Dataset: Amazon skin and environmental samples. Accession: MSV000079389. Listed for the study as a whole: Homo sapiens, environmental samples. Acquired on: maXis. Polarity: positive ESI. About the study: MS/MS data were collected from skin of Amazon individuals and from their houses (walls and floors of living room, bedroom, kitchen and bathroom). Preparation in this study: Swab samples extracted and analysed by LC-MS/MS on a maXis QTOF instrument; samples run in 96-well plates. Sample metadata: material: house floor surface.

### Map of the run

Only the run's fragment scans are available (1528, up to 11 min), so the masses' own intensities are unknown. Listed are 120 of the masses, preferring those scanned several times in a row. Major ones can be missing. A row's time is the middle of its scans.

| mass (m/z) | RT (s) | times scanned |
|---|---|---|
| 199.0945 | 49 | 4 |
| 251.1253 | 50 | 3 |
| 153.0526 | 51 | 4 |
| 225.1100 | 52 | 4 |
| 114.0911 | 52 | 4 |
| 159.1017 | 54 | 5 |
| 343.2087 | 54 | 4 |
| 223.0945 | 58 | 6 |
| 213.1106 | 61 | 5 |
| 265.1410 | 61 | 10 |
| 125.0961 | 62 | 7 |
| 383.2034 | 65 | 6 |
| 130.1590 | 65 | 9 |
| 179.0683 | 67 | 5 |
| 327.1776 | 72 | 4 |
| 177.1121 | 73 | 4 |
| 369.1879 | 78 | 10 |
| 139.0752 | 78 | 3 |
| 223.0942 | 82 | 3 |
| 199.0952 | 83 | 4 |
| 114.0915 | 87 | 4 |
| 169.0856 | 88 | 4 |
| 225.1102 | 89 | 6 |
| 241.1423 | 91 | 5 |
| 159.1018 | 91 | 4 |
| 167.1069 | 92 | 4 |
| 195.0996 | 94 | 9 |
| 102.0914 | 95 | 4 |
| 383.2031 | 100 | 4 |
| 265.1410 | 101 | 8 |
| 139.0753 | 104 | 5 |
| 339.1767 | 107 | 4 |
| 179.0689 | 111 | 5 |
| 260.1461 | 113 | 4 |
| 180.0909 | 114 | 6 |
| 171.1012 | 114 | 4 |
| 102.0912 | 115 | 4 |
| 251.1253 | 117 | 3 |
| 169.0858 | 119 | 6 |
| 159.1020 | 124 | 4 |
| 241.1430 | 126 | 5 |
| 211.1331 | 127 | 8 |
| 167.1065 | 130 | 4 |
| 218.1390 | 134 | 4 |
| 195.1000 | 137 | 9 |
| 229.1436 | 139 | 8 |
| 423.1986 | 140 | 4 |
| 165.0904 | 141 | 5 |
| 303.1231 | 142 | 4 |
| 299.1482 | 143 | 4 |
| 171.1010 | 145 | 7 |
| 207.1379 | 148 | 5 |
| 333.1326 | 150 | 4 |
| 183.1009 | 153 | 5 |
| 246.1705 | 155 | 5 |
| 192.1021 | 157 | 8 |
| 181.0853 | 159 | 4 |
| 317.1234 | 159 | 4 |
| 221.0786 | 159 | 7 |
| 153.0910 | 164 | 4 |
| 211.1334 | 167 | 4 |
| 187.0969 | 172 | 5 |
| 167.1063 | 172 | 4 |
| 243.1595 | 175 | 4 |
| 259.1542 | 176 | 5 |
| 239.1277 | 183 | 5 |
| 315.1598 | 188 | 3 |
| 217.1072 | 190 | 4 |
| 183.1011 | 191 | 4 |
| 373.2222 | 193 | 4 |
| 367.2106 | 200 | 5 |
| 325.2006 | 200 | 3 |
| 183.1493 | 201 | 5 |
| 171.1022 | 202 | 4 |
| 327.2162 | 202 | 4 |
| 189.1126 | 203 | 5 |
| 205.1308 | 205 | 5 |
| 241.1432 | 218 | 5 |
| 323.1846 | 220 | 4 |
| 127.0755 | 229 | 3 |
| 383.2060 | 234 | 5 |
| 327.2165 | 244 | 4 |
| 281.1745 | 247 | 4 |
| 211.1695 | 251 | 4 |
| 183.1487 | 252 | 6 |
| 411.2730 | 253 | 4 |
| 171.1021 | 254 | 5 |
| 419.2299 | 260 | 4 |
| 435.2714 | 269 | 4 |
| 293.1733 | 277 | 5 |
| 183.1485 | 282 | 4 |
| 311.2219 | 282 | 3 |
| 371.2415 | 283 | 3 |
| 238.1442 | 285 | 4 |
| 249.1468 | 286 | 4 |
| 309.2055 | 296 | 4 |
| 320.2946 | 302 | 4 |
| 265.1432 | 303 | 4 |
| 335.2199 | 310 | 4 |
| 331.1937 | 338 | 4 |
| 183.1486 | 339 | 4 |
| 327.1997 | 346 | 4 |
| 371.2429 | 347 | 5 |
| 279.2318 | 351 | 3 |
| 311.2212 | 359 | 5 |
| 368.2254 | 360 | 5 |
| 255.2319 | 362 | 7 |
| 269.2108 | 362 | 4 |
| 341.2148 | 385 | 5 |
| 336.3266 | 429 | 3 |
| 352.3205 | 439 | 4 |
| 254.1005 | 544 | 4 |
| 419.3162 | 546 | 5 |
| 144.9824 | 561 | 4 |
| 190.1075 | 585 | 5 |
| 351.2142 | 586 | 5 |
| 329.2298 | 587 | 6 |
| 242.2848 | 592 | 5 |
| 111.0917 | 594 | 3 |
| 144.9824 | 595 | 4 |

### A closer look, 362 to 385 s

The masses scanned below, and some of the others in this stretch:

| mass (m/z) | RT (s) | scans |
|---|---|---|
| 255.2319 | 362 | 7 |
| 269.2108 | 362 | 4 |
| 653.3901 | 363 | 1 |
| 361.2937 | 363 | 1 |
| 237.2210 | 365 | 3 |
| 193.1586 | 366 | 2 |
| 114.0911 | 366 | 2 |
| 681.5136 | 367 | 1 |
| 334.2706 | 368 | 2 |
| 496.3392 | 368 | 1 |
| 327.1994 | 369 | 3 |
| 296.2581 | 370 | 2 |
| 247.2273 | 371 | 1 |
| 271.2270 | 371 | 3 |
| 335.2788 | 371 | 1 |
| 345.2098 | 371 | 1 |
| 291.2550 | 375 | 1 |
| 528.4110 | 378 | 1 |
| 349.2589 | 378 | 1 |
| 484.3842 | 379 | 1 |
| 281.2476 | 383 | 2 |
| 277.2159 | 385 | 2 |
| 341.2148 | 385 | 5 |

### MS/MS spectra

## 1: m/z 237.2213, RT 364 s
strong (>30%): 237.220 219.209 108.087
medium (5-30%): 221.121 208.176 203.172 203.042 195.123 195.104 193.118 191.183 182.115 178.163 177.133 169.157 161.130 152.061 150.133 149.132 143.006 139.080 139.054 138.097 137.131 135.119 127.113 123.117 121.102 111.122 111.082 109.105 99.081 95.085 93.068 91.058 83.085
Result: Composition C16H29O+; not identified further. Some main peaks are unassigned, so the spectrum may be mixed.

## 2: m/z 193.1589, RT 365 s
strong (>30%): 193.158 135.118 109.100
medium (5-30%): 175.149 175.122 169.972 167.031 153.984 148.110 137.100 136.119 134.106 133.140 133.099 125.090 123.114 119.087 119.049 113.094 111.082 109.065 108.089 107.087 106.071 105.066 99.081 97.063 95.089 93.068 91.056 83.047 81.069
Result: Composition C13H21O+; not identified further.

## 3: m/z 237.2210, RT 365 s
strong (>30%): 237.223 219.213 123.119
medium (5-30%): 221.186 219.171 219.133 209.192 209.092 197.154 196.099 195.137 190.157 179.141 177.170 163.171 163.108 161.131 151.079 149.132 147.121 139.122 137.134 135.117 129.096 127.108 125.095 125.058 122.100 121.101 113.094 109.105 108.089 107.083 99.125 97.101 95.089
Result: Ion formula probably C16H29O+. Some main peaks are unassigned, so the spectrum may be mixed.

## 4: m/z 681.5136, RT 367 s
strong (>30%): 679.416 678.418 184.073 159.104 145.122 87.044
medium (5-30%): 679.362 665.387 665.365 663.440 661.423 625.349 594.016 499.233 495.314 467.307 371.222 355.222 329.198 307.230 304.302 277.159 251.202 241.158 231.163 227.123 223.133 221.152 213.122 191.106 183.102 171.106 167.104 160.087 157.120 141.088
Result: Fragments with one fitting formula: 87.044 C4H7O2+.

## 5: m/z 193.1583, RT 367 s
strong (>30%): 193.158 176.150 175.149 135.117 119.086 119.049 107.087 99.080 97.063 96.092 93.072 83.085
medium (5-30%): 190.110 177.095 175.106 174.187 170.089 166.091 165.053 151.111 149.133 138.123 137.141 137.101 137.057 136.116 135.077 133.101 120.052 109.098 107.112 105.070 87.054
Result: Composition C13H21O+; not identified further. This scan alone may not settle the call.

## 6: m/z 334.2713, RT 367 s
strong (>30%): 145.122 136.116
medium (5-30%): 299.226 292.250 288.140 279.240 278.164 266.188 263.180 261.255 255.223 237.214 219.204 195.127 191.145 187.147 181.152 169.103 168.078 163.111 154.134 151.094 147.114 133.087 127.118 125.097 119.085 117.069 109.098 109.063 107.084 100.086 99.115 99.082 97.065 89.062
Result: Fragments with one fitting formula: 133.087 C6H13O3+, 125.097 C8H13O+, 119.085 C9H11+, 117.069 C9H9+, 100.086 C4H10N3+, 97.065 C6H9O+.

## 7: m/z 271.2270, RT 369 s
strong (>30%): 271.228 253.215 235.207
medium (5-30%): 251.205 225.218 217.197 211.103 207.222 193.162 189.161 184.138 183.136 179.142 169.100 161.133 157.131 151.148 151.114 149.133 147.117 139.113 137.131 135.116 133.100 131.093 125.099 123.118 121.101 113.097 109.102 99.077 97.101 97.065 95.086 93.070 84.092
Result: Likely formula C16H30O3 ([M+H]+, ion C16H31O3+).

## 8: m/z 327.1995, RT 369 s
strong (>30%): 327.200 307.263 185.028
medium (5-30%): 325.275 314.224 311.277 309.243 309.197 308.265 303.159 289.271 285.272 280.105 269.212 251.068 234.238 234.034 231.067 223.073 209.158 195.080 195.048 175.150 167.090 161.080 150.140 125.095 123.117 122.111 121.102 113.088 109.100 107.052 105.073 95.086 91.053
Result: Ion formula probably C18H31O3S+.

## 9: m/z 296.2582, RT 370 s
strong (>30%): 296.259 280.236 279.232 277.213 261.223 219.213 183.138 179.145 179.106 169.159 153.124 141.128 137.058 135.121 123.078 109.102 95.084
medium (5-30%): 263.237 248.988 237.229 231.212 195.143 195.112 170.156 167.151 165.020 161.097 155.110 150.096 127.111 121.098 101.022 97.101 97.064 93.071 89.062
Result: Composition C18H34NO2+; not identified further.

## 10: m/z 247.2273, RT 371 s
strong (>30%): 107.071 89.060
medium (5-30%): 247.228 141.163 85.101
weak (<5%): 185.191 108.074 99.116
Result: Likely formula C14H30O3 ([M+H]+, ion C14H31O3+).
Possible structures for C14H30O3 [M+H]+ (probability): 2-(2-decoxyethoxy)ethanol, CCCCCCCCCCOCCOCCO, p=0.42; other, p=0.58
Annotated peaks: 85.101 C6H13+; 99.116 C7H15+; 107.071 C4H11O3+; 141.163 C10H21+; 247.228 precursor

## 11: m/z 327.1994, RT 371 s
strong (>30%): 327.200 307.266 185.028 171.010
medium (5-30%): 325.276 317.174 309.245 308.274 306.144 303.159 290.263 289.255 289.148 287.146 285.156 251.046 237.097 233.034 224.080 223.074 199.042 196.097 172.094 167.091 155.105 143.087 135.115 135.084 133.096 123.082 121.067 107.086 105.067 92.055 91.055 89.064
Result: Ion formula probably C18H31O3S+.

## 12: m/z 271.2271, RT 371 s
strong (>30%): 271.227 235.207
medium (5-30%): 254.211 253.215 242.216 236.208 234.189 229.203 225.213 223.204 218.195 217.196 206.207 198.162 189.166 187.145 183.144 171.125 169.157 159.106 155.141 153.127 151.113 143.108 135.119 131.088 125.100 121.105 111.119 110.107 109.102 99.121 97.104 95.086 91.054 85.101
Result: Composition C16H31O3+; not identified further.

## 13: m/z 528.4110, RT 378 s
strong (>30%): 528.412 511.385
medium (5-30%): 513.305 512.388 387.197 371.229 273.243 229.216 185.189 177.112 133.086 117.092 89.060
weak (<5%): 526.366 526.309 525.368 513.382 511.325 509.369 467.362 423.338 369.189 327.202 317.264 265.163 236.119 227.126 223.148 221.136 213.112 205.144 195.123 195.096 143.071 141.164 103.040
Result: Likely formula C26H54O9 ([M+NH4]+, ion C26H58NO9+).
Possible structures for C26H54O9 [M+NH4]+ (probability): CCCCCCCCCCOCCOCCOCCOCCOCCOCCOCCOCCO, p=0.48; CC(C)CCCCCCCOCCOCCOCCOCCOCCOCCOCCOCCO, p=0.05; CCCCCC(CCC)COCCOCCOCCOCCOCCOCCOCCOCCO, p=0.04; other, p=0.43
Annotated peaks: 89.060 C4H9O2+; 103.040 C4H7O3+; 117.092 C6H13O2+; 133.086 C6H13O3+; 141.164 C10H21+; 177.112 C8H17O4+; 195.123 C8H19O5+; 205.144 C10H21O4+; 213.112 C11H17O4+; 229.216 C14H29O2+; 265.163 C12H25O6+; 273.243 C16H33O3+; 371.229 C16H35O9+; 511.385 C26H55O9+ (loss of NH3); 528.412 precursor

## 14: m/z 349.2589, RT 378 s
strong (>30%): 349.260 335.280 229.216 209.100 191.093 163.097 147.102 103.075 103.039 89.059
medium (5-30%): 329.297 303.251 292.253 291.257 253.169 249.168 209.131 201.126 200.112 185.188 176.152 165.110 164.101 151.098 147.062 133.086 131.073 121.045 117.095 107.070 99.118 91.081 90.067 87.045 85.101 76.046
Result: Likely formula C18H36O6 ([M+H]+, ion C18H37O6+).
Possible structures for C18H36O6 [M+H]+ (probability): 2-[2-[2-(2-decoxyethoxy)ethoxy]ethoxy]acetic acid, CCCCCCCCCCOCCOCCOCCOCC(=O)O, p=0.46; other, p=0.54
Annotated peaks: 85.101 C6H13+; 89.059 C4H9O2+; 99.118 C7H15+; 103.039 C4H7O3+; 103.075 C5H11O2+; 107.070 C4H11O3+; 133.086 C6H13O3+; 147.102 C7H15O3+; 163.097 C7H15O4+; 229.216 C14H29O2+; 303.251 C17H35O4+ (loss of CH2O2); 349.260 precursor

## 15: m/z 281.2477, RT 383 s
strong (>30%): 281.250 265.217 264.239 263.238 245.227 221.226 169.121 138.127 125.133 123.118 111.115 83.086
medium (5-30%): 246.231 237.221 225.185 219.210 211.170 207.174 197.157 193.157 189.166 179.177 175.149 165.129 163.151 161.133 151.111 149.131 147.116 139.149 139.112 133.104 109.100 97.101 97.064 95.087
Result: Composition C18H33O2+; not identified further. This scan alone may not settle the call.
Annotated peaks: 83.086 C6H11+; 97.064 C6H9O+; 97.101 C7H13+; 123.118 C9H15+; 125.133 C9H17+; 139.112 C9H15O+; 151.111 C10H15O+; 169.121 C10H17O2+; 207.174 C14H23O+ (loss of C4H10O); 211.170 C13H23O2+ (loss of C5H10); 219.210 C16H27+ (loss of C2H6O2); 221.226 C16H29+ (loss of C2H4O2); 225.185 C14H25O2+ (loss of C4H8); 237.221 C16H29O+ (loss of C2H4O); 245.227 C18H29+ (loss of 2 H2O); 263.238 C18H31O+ (loss of H2O); 265.217 C17H29O2+ (loss of CH4); 281.250 precursor

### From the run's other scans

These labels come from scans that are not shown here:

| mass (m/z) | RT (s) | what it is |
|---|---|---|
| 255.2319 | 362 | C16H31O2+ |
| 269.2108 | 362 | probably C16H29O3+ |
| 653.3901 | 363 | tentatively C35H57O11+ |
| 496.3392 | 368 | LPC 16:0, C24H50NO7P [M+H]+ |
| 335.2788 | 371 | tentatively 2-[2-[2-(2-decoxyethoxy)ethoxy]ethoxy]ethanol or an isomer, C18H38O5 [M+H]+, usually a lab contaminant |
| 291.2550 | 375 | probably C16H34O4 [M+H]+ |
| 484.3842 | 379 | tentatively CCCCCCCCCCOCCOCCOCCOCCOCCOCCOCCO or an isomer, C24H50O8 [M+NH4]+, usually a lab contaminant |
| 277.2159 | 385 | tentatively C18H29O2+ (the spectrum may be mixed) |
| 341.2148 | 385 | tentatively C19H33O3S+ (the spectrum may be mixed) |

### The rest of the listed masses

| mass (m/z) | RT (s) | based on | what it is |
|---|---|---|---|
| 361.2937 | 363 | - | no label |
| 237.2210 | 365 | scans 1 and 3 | probably C16H29O+ (the spectrum may be mixed) |
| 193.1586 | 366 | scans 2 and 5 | probably C13H21O+ |
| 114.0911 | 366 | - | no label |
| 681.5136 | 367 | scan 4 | no label |
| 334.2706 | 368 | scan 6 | no label |
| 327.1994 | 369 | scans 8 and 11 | tentatively C18H31O3S+ |
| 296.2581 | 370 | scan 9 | probably C18H34NO2+ |
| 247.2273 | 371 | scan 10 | probably C14H30O3 [M+H]+ |
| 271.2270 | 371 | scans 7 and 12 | probably C16H30O3 [M+H]+ |
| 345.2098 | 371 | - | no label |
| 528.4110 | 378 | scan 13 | probably C26H54O9 [M+NH4]+ |
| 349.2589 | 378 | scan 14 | probably C18H36O6 [M+H]+ |
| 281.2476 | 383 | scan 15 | probably C18H33O2+ |